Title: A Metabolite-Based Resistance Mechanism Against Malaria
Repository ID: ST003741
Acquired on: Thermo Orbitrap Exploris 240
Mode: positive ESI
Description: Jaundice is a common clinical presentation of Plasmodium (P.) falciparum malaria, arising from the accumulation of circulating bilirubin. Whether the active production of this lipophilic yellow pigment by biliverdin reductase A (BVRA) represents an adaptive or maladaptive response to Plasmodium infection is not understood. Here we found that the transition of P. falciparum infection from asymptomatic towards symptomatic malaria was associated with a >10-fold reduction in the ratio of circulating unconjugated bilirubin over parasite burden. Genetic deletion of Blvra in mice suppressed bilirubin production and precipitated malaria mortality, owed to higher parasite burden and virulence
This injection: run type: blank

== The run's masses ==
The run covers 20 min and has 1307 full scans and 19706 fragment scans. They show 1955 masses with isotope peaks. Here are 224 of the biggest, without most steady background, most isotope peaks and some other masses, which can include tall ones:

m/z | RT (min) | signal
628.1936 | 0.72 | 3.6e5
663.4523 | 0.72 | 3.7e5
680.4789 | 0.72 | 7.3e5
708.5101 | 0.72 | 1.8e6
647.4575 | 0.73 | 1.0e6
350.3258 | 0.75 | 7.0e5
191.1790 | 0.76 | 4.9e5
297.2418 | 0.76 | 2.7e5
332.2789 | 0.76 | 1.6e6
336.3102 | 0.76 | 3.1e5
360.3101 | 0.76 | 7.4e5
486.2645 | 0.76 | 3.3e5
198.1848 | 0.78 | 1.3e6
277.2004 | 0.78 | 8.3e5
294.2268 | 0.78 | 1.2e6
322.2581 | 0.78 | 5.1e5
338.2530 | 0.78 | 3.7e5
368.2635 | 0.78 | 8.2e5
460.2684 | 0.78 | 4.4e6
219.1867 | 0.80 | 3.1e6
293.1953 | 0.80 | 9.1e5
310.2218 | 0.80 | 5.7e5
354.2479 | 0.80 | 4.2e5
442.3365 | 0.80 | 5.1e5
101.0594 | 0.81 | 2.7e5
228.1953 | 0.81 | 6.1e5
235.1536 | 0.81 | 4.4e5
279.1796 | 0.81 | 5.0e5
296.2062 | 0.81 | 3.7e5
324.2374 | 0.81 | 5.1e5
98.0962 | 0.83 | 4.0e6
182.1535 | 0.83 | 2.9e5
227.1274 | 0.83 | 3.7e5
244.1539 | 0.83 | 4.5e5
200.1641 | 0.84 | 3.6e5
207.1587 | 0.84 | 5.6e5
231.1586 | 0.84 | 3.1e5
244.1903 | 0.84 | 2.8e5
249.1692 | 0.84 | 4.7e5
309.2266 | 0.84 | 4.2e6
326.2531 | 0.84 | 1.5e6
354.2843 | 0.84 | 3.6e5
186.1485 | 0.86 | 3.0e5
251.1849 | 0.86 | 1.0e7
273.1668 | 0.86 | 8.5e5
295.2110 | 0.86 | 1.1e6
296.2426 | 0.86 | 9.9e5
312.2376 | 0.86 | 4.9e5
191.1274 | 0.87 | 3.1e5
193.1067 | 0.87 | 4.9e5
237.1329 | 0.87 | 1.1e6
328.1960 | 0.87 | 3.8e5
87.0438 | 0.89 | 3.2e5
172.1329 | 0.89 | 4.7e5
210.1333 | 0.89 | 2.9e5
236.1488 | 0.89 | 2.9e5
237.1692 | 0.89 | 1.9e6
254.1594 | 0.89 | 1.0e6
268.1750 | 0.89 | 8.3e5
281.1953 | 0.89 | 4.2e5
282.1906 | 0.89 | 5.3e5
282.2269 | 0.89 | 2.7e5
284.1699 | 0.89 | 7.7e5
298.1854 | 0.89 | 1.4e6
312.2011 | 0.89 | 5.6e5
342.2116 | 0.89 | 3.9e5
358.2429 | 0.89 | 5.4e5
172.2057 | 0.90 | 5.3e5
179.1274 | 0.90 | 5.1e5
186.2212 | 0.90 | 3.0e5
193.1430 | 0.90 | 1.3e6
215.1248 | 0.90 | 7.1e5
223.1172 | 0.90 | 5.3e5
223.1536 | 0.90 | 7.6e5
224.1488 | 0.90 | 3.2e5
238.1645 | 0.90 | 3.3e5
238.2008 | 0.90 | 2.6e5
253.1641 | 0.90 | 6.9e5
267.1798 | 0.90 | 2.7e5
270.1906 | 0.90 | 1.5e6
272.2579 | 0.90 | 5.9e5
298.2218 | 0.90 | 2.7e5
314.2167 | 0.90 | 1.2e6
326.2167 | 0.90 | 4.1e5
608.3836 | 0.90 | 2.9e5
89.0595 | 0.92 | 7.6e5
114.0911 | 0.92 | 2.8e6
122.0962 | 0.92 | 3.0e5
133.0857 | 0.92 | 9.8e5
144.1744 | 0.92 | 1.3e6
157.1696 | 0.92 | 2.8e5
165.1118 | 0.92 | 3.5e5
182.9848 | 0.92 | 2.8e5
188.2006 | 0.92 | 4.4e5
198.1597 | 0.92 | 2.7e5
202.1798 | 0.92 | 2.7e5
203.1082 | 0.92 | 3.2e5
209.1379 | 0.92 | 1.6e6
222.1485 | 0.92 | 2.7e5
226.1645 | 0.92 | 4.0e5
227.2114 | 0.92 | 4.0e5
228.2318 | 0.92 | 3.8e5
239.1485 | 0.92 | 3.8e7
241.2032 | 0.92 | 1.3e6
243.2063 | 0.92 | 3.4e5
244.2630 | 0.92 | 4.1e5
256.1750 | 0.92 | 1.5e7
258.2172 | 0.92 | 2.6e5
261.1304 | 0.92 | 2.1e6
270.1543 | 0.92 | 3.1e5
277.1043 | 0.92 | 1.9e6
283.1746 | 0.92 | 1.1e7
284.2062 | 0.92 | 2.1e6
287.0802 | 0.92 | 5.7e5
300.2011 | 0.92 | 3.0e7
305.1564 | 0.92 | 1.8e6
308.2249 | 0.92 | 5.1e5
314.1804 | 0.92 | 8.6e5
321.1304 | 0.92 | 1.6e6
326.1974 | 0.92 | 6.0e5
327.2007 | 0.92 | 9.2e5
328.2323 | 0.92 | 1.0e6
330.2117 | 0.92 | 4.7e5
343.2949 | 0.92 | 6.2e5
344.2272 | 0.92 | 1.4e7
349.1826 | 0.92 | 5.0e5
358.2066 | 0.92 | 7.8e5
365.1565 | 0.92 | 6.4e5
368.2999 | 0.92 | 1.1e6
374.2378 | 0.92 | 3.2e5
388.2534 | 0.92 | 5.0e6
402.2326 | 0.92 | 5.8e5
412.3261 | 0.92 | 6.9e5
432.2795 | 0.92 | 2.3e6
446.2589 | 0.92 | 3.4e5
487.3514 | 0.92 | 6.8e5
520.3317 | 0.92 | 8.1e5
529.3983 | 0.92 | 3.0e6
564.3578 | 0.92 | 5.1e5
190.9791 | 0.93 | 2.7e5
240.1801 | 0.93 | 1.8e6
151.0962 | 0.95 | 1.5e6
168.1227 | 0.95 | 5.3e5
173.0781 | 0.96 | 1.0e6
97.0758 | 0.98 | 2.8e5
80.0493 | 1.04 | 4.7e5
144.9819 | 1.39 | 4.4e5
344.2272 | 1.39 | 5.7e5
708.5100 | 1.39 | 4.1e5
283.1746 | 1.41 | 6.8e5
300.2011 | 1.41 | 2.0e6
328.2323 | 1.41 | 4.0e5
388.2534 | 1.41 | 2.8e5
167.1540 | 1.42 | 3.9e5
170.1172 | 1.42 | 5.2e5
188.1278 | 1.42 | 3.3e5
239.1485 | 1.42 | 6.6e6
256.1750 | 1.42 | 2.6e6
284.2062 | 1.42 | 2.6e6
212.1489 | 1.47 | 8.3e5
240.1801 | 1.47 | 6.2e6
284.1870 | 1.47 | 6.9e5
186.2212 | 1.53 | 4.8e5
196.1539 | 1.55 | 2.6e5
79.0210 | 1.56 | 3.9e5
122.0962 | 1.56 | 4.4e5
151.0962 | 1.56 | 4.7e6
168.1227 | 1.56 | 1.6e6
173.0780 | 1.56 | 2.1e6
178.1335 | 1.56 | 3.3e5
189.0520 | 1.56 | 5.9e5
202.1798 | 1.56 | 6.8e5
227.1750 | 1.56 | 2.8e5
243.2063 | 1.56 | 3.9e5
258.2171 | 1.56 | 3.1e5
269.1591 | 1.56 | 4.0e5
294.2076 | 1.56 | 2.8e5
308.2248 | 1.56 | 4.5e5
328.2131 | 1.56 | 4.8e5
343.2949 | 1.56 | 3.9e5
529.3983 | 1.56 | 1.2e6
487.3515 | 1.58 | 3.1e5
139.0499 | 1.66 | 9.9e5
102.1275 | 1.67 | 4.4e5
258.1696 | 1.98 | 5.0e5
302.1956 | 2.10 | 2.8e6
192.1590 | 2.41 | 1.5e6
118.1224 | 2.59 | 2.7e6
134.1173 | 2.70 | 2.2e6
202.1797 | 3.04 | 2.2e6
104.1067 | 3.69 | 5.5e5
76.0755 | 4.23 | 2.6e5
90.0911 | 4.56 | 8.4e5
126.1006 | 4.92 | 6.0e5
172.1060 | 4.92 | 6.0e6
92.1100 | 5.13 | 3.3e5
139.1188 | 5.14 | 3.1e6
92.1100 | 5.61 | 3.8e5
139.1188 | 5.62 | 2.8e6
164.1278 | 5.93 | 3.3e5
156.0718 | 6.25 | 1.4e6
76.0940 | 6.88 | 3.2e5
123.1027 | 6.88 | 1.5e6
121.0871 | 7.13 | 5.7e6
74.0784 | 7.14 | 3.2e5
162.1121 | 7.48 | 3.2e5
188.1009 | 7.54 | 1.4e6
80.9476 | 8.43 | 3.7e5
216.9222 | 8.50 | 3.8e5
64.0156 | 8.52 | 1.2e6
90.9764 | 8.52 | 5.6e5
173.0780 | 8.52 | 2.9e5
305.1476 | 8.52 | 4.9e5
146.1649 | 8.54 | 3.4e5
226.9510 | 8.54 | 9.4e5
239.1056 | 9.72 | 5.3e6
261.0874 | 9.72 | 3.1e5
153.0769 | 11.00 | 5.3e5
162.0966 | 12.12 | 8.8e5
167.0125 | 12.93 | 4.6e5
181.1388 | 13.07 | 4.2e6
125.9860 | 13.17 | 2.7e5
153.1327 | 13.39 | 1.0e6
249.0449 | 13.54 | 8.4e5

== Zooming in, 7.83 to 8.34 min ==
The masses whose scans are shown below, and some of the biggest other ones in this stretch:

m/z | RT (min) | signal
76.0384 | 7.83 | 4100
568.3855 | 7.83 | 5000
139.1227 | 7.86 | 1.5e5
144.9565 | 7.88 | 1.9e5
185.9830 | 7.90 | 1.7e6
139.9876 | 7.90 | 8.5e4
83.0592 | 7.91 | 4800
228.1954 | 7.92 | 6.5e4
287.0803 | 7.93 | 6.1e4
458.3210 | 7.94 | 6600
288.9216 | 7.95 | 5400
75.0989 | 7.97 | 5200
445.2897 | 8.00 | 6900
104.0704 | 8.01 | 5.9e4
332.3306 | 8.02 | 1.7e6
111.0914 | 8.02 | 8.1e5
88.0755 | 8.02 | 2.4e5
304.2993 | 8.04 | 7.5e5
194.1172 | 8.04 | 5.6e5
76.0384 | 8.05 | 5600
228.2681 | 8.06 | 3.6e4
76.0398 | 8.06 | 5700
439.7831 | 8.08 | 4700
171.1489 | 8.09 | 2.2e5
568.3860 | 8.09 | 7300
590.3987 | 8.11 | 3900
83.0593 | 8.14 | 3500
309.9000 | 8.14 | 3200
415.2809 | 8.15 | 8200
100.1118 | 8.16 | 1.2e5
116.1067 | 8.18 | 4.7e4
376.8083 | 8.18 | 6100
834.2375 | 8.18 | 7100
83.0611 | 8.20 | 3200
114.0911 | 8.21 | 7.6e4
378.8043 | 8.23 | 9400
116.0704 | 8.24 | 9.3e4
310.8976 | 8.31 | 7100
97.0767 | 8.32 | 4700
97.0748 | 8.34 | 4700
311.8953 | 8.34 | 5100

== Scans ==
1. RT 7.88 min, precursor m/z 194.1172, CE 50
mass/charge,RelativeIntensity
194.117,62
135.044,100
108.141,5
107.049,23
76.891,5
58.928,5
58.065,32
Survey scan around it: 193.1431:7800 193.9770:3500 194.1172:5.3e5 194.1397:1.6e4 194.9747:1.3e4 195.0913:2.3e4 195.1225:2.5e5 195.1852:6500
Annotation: Mass differences fit C3H9N to 135.044. No formula scored well. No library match.

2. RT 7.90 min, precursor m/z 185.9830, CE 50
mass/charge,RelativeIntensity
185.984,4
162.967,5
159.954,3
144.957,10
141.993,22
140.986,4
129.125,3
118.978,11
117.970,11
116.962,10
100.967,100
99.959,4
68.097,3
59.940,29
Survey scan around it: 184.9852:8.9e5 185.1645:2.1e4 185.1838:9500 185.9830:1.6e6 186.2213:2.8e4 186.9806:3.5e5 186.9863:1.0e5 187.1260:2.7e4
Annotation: Reads as inorganic or metal-containing ion.

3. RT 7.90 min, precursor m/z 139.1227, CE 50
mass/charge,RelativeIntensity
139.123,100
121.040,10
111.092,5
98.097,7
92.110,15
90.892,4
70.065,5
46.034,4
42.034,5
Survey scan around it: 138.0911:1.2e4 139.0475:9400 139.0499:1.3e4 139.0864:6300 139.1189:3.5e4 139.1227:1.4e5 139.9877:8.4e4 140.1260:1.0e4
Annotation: Composition C8H15N2+; not identified further.

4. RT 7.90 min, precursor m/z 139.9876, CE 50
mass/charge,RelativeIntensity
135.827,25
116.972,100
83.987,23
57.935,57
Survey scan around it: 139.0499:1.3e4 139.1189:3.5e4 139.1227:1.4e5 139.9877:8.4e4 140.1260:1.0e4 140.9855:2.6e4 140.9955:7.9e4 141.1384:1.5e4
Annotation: Reads as inorganic or metal-containing ion.

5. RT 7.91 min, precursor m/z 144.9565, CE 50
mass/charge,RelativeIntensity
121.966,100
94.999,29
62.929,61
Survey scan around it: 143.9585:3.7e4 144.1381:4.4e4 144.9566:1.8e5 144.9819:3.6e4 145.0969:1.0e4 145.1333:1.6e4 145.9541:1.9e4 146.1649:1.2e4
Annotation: Reads as inorganic or metal-containing ion.

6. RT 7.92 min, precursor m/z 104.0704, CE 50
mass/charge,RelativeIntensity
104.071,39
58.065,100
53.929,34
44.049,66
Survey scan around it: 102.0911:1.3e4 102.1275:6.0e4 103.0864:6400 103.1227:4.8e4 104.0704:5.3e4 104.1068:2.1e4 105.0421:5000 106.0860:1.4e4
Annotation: C4H10NO2+; most likely C4H9NO2 as [M+H]+. No structure assigned. Likely class: Carboxylic acids and derivatives.
Peaks: 44.049 C2H6N+; 58.065 C3H8N+; 104.071 C4H10NO2+ precursor
Chance of each structure for C4H9NO2 [M+H]+: N-Ethylglycine, CCNCC(=O)O (25%); Dimethylglycine, CN(C)CC(=O)O (6%); 3-amino-1-hydroxybutan-2-one, CC(N)C(=O)CO (4%); Methyl L-alaninate, COC(=O)C(C)N (4%); not listed (61%)

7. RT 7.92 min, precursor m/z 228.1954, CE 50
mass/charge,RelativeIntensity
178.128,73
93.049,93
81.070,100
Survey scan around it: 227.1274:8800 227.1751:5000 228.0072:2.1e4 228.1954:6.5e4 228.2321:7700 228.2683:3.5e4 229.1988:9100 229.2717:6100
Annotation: Composition C13H26NO2+; not identified further. The spectrum may be mixed.

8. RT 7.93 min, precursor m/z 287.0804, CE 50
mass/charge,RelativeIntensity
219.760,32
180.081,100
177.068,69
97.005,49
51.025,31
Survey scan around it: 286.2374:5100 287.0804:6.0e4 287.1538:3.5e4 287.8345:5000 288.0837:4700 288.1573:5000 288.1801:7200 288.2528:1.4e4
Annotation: Best ion formula, uncertain: C9H21O6P2+. A better scan would help confirm this.

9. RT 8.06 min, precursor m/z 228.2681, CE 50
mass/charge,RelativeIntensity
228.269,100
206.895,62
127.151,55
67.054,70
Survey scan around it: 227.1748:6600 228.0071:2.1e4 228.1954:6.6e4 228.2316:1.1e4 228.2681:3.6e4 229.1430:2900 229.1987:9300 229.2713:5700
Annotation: Best ion formula, uncertain: C15H34N+. The spectrum may be mixed.

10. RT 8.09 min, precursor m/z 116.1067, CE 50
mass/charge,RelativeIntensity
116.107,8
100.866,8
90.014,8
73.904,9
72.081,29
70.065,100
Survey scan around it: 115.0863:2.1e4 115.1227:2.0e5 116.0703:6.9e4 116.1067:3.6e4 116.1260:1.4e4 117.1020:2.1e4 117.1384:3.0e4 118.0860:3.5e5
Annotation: Composition C6H14NO+; not identified further.
Peaks: 70.065 C4H8N+; 72.081 C4H10N+; 116.107 C6H14NO+ precursor

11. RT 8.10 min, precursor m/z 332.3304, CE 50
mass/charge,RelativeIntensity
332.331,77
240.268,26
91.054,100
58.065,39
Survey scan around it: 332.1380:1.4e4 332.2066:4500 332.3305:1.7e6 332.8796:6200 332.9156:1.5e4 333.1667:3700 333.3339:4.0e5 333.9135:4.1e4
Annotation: [M]+ of C23H42N: Benzyl-dimethyl-tetradecylammonium, CCCCCCCCCCCCCC[N+](C)(C)Cc1ccccc1, or an isomer much like it.
Peaks: 58.065 C3H8N+; 91.054 C7H7+; 240.268 C16H34N+; 332.331 C23H42N+ precursor

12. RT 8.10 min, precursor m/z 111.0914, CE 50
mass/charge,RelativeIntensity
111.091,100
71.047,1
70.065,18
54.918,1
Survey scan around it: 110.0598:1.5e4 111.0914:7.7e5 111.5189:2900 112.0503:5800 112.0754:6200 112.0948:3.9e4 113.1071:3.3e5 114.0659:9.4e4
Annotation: Composition C6H11N2+; not identified further.
Peaks: 70.065 C4H8N+; 111.091 C6H11N2+ precursor

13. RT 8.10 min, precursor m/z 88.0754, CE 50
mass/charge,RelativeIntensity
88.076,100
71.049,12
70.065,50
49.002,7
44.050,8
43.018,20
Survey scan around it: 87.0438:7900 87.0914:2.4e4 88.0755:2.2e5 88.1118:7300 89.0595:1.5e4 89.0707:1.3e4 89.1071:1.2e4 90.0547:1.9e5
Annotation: C4H10NO+; most likely C4H9NO as [M+H]+. No structure assigned.
Peaks: 43.018 C2H3O+; 44.050 C2H6N+; 70.065 C4H8N+; 71.049 C4H7O+; 88.076 C4H10NO+ precursor
Chance of each structure for C4H9NO [M+H]+: 3-aminobutan-2-one, CC(=O)C(C)N (23%); 4-iminobutan-2-ol, CC(O)CC=N (3%); not listed (74%)

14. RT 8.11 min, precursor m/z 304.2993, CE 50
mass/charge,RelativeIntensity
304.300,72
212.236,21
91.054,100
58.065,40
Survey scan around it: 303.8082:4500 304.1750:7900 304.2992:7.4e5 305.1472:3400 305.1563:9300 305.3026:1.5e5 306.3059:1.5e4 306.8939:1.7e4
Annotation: [M]+ of C21H38N: Benzododecinium, CCCCCCCCCCCC[N+](C)(C)Cc1ccccc1, or an isomer much like it.
Peaks: 58.065 C3H8N+; 91.054 C7H7+; 304.300 C21H38N+ precursor

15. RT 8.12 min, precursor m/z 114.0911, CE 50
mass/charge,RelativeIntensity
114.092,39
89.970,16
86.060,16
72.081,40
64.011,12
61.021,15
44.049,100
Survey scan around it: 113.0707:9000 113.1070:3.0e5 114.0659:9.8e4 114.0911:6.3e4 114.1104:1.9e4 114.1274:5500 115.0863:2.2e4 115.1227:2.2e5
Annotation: Composition C6H12NO+; not identified further.
Peaks: 44.049 C2H6N+; 72.081 C4H10N+; 86.060 C4H8NO+; 114.092 C6H12NO+ precursor

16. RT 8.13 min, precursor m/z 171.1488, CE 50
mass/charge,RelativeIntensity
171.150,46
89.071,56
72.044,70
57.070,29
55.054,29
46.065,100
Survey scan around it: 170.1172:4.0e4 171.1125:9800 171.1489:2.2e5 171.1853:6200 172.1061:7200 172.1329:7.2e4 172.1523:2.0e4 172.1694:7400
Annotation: C9H19N2O+; most likely C9H18N2O as [M+H]+. No structure assigned.
Peaks: 46.065 C2H8N+; 55.054 C4H7+; 57.070 C4H9+; 72.044 C3H6NO+; 89.071 C3H9N2O+; 171.150 C9H19N2O+ precursor

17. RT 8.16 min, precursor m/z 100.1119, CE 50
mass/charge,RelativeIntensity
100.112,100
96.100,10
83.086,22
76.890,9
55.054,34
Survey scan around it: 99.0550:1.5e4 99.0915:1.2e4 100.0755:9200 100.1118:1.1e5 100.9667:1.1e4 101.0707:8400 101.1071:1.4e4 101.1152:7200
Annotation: Composition C6H14N+; not identified further.
Peaks: 55.054 C4H7+; 83.086 C6H11+; 100.112 C6H14N+ precursor

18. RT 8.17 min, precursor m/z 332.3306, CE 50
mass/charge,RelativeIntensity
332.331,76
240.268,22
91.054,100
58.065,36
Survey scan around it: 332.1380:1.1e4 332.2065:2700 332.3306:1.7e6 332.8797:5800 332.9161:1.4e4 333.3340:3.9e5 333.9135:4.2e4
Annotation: Composition C23H42N+; not identified further. Likely class: Benzene and substituted derivatives.
Peaks: 58.065 C3H8N+; 91.054 C7H7+; 240.268 C16H34N+; 332.331 C23H42N+ precursor

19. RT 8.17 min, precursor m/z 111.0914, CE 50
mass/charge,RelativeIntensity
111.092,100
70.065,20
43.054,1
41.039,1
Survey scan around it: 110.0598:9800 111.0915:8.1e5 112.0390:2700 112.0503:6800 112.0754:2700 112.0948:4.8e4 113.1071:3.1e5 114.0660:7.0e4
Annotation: Composition C6H11N2+; not identified further.
Peaks: 41.039 C3H5+; 43.054 C3H7+; 70.065 C4H8N+; 111.092 C6H11N2+ precursor

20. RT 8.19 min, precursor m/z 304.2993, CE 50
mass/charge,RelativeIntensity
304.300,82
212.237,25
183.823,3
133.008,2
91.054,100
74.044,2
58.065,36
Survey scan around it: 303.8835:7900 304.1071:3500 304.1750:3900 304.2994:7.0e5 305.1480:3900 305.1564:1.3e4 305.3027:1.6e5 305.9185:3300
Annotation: Composition C21H38N+; not identified further. Likely class: Benzene and substituted derivatives.
Peaks: 58.065 C3H8N+; 91.054 C7H7+; 212.237 C14H30N+; 304.300 C21H38N+ precursor

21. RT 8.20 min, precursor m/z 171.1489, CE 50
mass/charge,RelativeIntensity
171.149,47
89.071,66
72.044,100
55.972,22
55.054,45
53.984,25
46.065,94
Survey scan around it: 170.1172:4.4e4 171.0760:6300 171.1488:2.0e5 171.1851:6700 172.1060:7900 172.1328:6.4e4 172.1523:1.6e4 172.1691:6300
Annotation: 3-Cyclohexyl-1,1-dimethylurea, CN(C)C(=O)NC1CCCCC1; C9H18N2O, [M+H]+. No standard was run. Likely class: Organic carbonic acids and derivatives.
Peaks: 46.065 C2H8N+; 55.054 C4H7+; 72.044 C3H6NO+; 89.071 C3H9N2O+; 171.149 C9H19N2O+ precursor
Chance of each structure for C9H18N2O [M+H]+: 3-Cyclohexyl-1,1-dimethylurea, CN(C)C(=O)NC1CCCCC1 (90%); not listed (10%)

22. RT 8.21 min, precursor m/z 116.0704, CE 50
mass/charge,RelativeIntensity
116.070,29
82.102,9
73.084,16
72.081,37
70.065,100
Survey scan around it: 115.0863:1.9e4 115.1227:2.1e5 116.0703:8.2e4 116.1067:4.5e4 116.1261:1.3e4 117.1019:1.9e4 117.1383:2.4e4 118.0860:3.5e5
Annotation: Proline, O=C(O)C1CCCN1; C5H9NO2, [M+H]+. No standard was run. Likely class: Carboxylic acids and derivatives.
Peaks: 70.065 C4H8N+ pyrrolinium (proline/pyrrolidine immonium); 72.081 C4H10N+; 116.070 C5H10NO2+ precursor
Chance of each structure for C5H9NO2 [M+H]+: Proline, O=C(O)C1CCCN1 (94%); not listed (6%)

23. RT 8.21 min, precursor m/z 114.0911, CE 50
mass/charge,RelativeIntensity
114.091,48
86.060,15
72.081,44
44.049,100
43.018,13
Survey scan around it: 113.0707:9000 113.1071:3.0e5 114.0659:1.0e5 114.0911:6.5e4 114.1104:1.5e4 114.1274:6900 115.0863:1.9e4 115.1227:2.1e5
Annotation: Composition C6H12NO+; not identified further.
Peaks: 43.018 C2H3O+; 44.049 C2H6N+; 72.081 C4H10N+; 86.060 C4H8NO+; 114.091 C6H12NO+ precursor

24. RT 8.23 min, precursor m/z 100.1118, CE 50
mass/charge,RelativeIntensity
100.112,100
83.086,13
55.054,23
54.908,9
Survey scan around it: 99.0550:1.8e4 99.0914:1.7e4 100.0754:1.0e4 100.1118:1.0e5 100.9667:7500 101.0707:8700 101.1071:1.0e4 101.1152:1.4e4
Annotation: Composition C6H14N+; not identified further.
Peaks: 55.054 C4H7+; 83.086 C6H11+; 100.112 C6H14N+ precursor

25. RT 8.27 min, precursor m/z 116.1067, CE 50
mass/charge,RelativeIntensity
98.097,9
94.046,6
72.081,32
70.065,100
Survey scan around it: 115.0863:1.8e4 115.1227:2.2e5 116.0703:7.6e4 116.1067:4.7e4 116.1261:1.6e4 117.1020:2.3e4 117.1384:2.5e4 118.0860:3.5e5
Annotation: Composition C6H14NO+; not identified further.
Peaks: 70.065 C4H8N+; 72.081 C4H10N+; 98.097 C6H12N+

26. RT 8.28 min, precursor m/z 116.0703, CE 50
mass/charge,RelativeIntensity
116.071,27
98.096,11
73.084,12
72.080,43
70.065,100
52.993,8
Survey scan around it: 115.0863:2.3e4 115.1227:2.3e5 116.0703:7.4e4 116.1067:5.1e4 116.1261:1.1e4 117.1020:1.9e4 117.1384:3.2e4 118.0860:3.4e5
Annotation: Proline, O=C(O)C1CCCN1; C5H9NO2, [M+H]+. No standard was run. Likely class: Carboxylic acids and derivatives.
Peaks: 70.065 C4H8N+ pyrrolinium (proline/pyrrolidine immonium); 72.080 C4H10N+; 116.071 C5H10NO2+ precursor
Chance of each structure for C5H9NO2 [M+H]+: Proline, O=C(O)C1CCCN1 (94%); not listed (6%)

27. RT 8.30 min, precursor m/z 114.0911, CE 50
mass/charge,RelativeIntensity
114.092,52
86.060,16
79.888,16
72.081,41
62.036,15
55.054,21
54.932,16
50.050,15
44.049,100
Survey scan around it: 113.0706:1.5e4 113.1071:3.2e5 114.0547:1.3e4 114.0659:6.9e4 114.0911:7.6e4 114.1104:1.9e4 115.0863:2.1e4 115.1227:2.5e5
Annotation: Composition C6H12NO+; not identified further.
Peaks: 44.049 C2H6N+; 55.054 C4H7+; 72.081 C4H10N+; 86.060 C4H8NO+; 114.092 C6H12NO+ precursor

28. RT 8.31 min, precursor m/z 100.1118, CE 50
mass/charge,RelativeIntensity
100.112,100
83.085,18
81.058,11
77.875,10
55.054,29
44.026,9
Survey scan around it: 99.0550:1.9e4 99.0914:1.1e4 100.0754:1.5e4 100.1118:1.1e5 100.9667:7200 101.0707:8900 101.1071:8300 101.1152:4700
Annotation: Composition C6H14N+; not identified further.
Peaks: 55.054 C4H7+; 83.085 C6H11+; 100.112 C6H14N+ precursor

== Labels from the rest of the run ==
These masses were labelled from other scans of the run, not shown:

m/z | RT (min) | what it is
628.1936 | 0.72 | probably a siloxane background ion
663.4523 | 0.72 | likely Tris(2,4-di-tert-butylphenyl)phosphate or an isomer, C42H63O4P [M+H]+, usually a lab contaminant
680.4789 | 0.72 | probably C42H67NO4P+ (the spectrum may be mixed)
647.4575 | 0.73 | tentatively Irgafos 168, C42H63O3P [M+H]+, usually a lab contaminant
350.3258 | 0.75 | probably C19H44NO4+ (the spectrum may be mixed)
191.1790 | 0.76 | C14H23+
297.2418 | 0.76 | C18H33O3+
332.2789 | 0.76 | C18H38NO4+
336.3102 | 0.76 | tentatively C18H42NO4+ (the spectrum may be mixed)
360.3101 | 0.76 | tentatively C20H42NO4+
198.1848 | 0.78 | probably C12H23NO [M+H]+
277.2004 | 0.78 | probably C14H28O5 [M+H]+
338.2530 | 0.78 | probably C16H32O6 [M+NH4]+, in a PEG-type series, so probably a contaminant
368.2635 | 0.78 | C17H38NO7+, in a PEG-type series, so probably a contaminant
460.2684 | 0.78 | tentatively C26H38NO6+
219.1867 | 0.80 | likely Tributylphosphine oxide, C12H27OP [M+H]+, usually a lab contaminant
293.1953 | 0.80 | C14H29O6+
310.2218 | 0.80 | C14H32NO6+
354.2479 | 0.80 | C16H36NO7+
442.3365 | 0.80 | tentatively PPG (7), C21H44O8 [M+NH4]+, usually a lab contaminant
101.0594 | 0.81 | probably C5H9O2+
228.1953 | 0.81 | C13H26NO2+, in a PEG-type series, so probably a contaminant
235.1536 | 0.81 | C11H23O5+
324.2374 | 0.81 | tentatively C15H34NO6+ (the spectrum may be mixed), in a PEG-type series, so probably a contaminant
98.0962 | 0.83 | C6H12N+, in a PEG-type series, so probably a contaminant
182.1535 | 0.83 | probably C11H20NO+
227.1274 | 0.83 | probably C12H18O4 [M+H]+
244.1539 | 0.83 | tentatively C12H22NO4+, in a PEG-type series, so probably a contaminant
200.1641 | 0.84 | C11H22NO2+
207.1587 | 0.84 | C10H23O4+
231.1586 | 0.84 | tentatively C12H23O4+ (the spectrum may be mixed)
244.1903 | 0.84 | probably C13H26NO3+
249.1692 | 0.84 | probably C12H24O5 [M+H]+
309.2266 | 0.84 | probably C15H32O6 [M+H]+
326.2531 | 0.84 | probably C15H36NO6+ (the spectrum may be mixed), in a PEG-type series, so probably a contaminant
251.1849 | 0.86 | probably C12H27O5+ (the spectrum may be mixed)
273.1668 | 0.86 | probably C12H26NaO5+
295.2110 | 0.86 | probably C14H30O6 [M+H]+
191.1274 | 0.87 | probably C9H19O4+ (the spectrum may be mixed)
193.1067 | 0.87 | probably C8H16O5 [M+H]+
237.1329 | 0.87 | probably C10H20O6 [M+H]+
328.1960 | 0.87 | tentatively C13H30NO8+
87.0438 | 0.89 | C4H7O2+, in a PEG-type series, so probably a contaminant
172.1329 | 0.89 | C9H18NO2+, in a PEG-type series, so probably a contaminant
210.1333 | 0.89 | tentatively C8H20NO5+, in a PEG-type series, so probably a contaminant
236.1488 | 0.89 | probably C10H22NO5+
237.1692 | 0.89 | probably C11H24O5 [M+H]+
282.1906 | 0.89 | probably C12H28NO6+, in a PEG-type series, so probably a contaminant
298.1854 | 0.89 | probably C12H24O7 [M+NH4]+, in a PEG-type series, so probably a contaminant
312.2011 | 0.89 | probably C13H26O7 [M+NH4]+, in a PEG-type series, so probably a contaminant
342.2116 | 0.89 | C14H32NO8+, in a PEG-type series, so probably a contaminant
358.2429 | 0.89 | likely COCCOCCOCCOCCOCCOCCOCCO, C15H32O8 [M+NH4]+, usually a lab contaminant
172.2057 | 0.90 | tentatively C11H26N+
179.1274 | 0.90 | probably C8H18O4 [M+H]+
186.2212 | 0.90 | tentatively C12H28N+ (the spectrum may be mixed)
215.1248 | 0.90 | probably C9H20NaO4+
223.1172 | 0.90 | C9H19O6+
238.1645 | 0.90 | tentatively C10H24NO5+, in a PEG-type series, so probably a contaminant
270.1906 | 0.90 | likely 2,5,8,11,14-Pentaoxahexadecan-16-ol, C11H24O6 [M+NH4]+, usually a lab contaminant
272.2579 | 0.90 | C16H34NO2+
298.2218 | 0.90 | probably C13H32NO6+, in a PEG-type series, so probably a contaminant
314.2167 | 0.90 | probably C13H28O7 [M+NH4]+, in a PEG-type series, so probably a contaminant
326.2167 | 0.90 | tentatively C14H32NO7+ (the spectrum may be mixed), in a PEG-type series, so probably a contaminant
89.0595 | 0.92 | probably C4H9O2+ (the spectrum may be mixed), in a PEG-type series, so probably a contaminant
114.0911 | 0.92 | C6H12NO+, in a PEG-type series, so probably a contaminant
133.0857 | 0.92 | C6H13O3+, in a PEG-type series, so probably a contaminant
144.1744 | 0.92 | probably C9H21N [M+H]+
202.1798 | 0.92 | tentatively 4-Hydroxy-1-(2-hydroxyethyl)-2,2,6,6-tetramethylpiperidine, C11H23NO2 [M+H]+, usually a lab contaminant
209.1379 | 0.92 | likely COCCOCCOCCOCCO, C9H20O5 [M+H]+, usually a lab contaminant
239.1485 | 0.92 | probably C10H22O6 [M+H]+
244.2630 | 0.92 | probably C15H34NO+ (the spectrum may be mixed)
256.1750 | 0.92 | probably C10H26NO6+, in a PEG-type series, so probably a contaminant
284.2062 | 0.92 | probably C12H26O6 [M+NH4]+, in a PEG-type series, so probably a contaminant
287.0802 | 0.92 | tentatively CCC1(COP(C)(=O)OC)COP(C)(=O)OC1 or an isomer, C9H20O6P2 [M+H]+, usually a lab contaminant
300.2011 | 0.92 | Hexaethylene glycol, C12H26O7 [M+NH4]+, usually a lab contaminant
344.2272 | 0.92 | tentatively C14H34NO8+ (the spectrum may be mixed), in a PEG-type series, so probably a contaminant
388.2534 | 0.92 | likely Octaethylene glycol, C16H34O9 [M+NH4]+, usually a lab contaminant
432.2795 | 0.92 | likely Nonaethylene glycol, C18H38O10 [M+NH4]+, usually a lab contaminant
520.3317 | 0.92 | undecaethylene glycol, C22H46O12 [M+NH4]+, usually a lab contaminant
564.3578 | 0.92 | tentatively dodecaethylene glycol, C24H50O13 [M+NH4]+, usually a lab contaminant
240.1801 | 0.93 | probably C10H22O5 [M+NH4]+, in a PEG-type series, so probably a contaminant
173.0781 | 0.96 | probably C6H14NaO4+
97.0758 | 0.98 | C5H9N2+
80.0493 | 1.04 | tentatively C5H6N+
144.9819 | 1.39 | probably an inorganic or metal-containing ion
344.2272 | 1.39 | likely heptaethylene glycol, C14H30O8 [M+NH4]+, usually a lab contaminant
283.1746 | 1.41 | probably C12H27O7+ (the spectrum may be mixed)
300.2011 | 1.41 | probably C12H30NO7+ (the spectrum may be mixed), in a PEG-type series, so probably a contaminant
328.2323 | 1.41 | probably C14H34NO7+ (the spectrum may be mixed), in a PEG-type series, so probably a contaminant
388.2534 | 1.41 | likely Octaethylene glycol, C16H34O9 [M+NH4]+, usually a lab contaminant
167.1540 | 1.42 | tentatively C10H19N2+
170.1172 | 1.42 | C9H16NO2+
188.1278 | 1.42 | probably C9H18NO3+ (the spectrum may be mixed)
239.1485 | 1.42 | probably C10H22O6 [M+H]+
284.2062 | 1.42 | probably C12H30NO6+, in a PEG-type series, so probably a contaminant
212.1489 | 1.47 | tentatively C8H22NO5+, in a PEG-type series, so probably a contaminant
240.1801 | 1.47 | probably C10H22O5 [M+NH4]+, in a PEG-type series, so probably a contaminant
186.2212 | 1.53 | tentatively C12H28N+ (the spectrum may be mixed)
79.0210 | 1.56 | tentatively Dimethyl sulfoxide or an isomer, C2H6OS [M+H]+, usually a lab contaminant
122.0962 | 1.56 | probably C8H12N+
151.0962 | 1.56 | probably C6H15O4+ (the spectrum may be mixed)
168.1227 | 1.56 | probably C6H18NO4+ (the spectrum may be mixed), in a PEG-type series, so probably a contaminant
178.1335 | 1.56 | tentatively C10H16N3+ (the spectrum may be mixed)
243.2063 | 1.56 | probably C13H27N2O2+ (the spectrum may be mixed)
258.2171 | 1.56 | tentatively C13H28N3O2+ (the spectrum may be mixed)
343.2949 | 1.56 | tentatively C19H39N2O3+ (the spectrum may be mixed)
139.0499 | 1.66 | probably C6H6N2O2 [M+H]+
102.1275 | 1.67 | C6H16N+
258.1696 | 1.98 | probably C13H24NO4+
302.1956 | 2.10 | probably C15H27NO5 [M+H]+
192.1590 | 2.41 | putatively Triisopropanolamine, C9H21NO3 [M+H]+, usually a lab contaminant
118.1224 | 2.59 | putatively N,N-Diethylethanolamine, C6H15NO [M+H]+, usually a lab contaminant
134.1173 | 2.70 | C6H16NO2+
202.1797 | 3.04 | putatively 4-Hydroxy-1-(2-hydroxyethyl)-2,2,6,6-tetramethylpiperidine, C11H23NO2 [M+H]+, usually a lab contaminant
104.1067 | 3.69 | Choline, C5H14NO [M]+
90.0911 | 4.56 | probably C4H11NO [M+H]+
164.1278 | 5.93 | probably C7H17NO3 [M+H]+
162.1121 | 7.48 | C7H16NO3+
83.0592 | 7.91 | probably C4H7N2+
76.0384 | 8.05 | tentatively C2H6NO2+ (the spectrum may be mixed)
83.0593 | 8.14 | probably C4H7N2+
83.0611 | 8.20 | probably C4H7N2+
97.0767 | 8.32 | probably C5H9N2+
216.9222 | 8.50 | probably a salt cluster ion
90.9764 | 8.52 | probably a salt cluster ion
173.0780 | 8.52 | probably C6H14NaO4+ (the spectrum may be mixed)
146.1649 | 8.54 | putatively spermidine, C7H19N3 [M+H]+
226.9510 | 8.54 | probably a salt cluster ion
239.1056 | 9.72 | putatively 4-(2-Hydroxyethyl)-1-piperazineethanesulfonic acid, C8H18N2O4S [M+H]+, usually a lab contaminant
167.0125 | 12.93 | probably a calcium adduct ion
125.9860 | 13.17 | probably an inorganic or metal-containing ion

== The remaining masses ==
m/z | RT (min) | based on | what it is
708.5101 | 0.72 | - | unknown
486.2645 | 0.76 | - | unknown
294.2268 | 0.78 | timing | probably [M+NH4]+ of the molecule that gives 277.2004 (C14H28O5)
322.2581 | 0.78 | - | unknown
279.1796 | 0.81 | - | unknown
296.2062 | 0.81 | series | probably a PEG-type polymer or detergent, in a series with steps of C2H4O
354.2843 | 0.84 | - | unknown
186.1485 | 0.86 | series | probably a PEG-type polymer or detergent, in a series with steps of C2H4O
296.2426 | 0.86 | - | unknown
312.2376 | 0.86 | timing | probably [M+NH4]+ of the molecule that gives 295.2110 (C14H30O6)
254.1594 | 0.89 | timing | probably [M+NH4]+ of the molecule that gives 237.1329 (C10H20O6)
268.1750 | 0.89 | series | probably a PEG-type polymer or detergent, in a series with steps of C2H4O
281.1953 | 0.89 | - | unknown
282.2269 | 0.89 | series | probably a PEG-type polymer or detergent, in a series with steps of C2H4O
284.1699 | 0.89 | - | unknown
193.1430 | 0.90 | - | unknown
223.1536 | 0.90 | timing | probably [M+H]+ of the molecule that gives 240.1801 (C10H22O5), in a PEG-type series, so probably a contaminant
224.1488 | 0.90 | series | probably a PEG-type polymer or detergent, in a series with steps of C2H4O
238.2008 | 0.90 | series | probably a PEG-type polymer or detergent, in a series with steps of C2H4O
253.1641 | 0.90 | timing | probably [M+H]+ of the molecule that gives 270.1906 (likely 2,5,8,11,14-Pentaoxahexadecan-16-ol), usually a lab contaminant
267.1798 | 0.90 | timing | probably [M+H]+ of the molecule that gives 284.2062 (C12H26O6), in a PEG-type series, so probably a contaminant
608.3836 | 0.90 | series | probably a PEG-type polymer or detergent, in a series with steps of C2H4O
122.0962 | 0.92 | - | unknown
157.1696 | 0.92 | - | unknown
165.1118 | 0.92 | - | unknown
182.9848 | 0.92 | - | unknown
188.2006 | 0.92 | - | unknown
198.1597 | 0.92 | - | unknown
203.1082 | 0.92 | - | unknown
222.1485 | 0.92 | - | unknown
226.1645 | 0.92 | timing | probably [M+NH4]+ of the molecule that gives 209.1379 (likely COCCOCCOCCOCCO), usually a lab contaminant
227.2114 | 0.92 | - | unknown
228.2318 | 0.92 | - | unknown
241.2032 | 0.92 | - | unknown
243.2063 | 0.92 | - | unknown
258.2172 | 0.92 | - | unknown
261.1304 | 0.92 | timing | probably [M+Na]+ of the molecule that gives 239.1485 (C10H22O6)
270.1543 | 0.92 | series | probably a PEG-type polymer or detergent, in a series with steps of C2H4O
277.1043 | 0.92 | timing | probably [M+K]+ of the molecule that gives 239.1485 (C10H22O6)
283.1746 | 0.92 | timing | probably [M+H]+ of the molecule that gives 300.2011 (Hexaethylene glycol), usually a lab contaminant
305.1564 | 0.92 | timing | probably [M+Na]+ of the molecule that gives 300.2011 (Hexaethylene glycol), usually a lab contaminant
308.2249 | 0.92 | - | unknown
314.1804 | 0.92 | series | probably a PEG-type polymer or detergent, in a series with steps of C2H4O
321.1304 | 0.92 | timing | probably [M+K]+ of the molecule that gives 300.2011 (Hexaethylene glycol), usually a lab contaminant
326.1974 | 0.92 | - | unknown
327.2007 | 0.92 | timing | probably [M+H]+ of the molecule that gives 344.2272 (tentatively C14H30O8), in a PEG-type series, so probably a contaminant
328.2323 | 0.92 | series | probably a PEG-type polymer or detergent, in a series with steps of C2H4O
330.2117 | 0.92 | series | probably a PEG-type polymer or detergent, in a series with steps of C2H4O
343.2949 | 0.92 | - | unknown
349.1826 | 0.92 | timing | probably [M+Na]+ of the molecule that gives 344.2272 (tentatively C14H30O8), in a PEG-type series, so probably a contaminant
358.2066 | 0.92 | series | probably a PEG-type polymer or detergent, in a series with steps of C2H4O
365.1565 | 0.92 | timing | probably [M+K]+ of the molecule that gives 344.2272 (tentatively C14H30O8), in a PEG-type series, so probably a contaminant
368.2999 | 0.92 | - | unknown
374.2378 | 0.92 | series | probably a PEG-type polymer or detergent, in a series with steps of C2H4O
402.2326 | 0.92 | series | probably a PEG-type polymer or detergent, in a series with steps of C2H4O
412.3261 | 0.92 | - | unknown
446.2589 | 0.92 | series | probably a PEG-type polymer or detergent, in a series with steps of C2H4O
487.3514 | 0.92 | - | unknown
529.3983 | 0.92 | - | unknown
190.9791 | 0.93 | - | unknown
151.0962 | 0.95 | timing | probably [M+H]+ of the molecule that gives 173.0781 (C6H14O4)
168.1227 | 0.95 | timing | probably [M+NH4]+ of the molecule that gives 173.0781 (C6H14O4)
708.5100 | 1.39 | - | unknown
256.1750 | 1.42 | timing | probably [M+NH4]+ of the molecule that gives 239.1485 (C10H22O6)
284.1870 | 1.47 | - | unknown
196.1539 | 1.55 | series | probably a PEG-type polymer or detergent, in a series with steps of C2H4O
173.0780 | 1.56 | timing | probably [M+Na]+ of the molecule that gives 151.0962 (C6H14O4)
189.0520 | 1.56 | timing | probably [M+K]+ of the molecule that gives 151.0962 (C6H14O4)
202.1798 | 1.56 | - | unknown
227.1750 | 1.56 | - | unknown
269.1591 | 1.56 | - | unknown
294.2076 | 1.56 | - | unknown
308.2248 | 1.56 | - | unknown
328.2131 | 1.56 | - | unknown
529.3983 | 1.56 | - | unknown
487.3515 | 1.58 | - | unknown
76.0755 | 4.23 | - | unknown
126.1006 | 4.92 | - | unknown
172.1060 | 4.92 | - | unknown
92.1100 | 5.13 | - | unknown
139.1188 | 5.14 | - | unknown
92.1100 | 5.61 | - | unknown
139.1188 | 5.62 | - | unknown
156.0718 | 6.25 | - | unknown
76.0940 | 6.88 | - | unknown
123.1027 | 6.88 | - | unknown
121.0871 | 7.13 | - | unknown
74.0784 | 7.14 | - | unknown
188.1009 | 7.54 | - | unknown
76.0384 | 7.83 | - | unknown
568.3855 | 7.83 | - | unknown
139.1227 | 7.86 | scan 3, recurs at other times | probably C8H15N2+ (perhaps background, or a peak's tail)
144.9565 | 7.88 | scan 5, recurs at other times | probably an inorganic or metal-containing ion (perhaps background, or a peak's tail)
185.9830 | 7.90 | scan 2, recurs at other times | probably an inorganic or metal-containing ion (perhaps background, or a peak's tail)
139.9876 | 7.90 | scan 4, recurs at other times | probably an inorganic or metal-containing ion (perhaps background, or a peak's tail)
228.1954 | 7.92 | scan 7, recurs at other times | probably C13H26NO2+ (the spectrum may be mixed) (perhaps background, or a peak's tail)
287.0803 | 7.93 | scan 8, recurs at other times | tentatively C9H21O6P2+ (perhaps background, or a peak's tail)
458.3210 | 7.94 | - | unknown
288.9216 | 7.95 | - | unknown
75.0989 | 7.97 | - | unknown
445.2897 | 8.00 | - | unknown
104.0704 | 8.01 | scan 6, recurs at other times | probably C4H9NO2 [M+H]+ (perhaps background, or a peak's tail)
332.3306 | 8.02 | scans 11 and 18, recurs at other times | Benzyl-dimethyl-tetradecylammonium or an isomer, C23H42N [M]+, usually a lab contaminant (perhaps background, or a peak's tail)
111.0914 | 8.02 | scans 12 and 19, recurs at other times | C6H11N2+ (perhaps background, or a peak's tail)
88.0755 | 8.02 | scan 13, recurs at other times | probably C4H9NO [M+H]+ (perhaps background, or a peak's tail)
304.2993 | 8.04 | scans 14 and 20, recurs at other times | Benzododecinium or an isomer, C21H38N [M]+, usually a lab contaminant (perhaps background, or a peak's tail)
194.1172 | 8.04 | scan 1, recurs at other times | unknown (perhaps background, or a peak's tail)
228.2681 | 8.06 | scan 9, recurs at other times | tentatively C15H34N+ (the spectrum may be mixed) (perhaps background, or a peak's tail)
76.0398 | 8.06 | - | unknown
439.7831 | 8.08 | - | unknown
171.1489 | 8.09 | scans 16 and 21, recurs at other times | 3-Cyclohexyl-1,1-dimethylurea, C9H18N2O [M+H]+ (perhaps background, or a peak's tail)
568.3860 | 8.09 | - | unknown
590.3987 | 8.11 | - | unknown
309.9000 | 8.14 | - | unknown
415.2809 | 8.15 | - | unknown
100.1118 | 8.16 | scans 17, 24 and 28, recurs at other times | C6H14N+ (perhaps background, or a peak's tail)
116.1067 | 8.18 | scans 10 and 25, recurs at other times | C6H14NO+ (perhaps background, or a peak's tail)
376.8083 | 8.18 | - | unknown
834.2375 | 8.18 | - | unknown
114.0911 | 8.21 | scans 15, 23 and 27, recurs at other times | C6H12NO+ (perhaps background, or a peak's tail)
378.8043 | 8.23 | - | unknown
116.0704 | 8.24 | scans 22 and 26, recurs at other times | Proline, C5H9NO2 [M+H]+ (perhaps background, or a peak's tail)
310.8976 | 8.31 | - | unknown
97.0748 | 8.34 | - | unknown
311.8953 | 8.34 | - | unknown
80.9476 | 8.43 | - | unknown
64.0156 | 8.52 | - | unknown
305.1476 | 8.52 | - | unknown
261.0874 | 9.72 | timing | probably [M+Na]+ of the molecule that gives 239.1056 (C8H18N2O4S), usually a lab contaminant
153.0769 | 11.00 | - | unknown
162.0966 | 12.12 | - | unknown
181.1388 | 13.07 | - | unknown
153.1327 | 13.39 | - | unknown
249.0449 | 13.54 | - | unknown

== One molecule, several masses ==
- At 0.78 min, 2 masses probably come from one molecule, C14H28O5: 277.2004 [M+H]+ and 294.2268 [M+NH4]+.
- At 0.86 min, 2 masses probably come from one molecule, C14H30O6: 295.2110 [M+H]+ and 312.2376 [M+NH4]+.
- At 0.87 min, 2 masses probably come from one molecule, C10H20O6: 237.1329 [M+H]+ and 254.1594 [M+NH4]+.
- At 0.90 min, 2 masses probably come from one molecule, likely 2,5,8,11,14-Pentaoxahexadecan-16-ol (C11H24O6), usually a lab contaminant: 270.1906 [M+NH4]+ and 253.1641 [M+H]+.
- At 0.92 min, 4 masses probably come from one molecule, Hexaethylene glycol (C12H26O7), usually a lab contaminant: 300.2011 [M+NH4]+, 283.1746 [M+H]+, 305.1564 [M+Na]+ and 321.1304 [M+K]+.
- At 0.92 min, 2 masses probably come from one molecule, likely COCCOCCOCCOCCO (C9H20O5), usually a lab contaminant: 209.1379 [M+H]+ and 226.1645 [M+NH4]+.
- At 0.92 min, 3 masses probably come from one molecule, C10H22O6: 239.1485 [M+H]+, 261.1304 [M+Na]+ and 277.1043 [M+K]+.
- At 0.92 min, 2 masses probably come from one molecule, C12H26O6, in a PEG-type series, so probably a contaminant: 284.2062 [M+NH4]+ and 267.1798 [M+H]+.
- At 0.92 min, 4 masses probably come from one molecule, C14H30O8, in a PEG-type series, so probably a contaminant: 344.2272 [M+NH4]+, 327.2007 [M+H]+, 349.1826 [M+Na]+ and 365.1565 [M+K]+.
- At 0.93 min, 2 masses probably come from one molecule, C10H22O5, in a PEG-type series, so probably a contaminant: 240.1801 [M+NH4]+ and 223.1536 [M+H]+.
- At 0.96 min, 3 masses probably come from one molecule, C6H14O4: 173.0781 [M+Na]+, 151.0962 [M+H]+ and 168.1227 [M+NH4]+.
- At 1.42 min, 2 masses probably come from one molecule, C10H22O6: 239.1485 [M+H]+ and 256.1750 [M+NH4]+.
- At 1.56 min, 3 masses probably come from one molecule, C6H14O4: 151.0962 [M+H]+, 173.0780 [M+Na]+ and 189.0520 [M+K]+.
- At 9.72 min, 2 masses probably come from one molecule, putatively 4-(2-Hydroxyethyl)-1-piperazineethanesulfonic acid (C8H18N2O4S), usually a lab contaminant: 239.1056 [M+H]+ and 261.0874 [M+Na]+.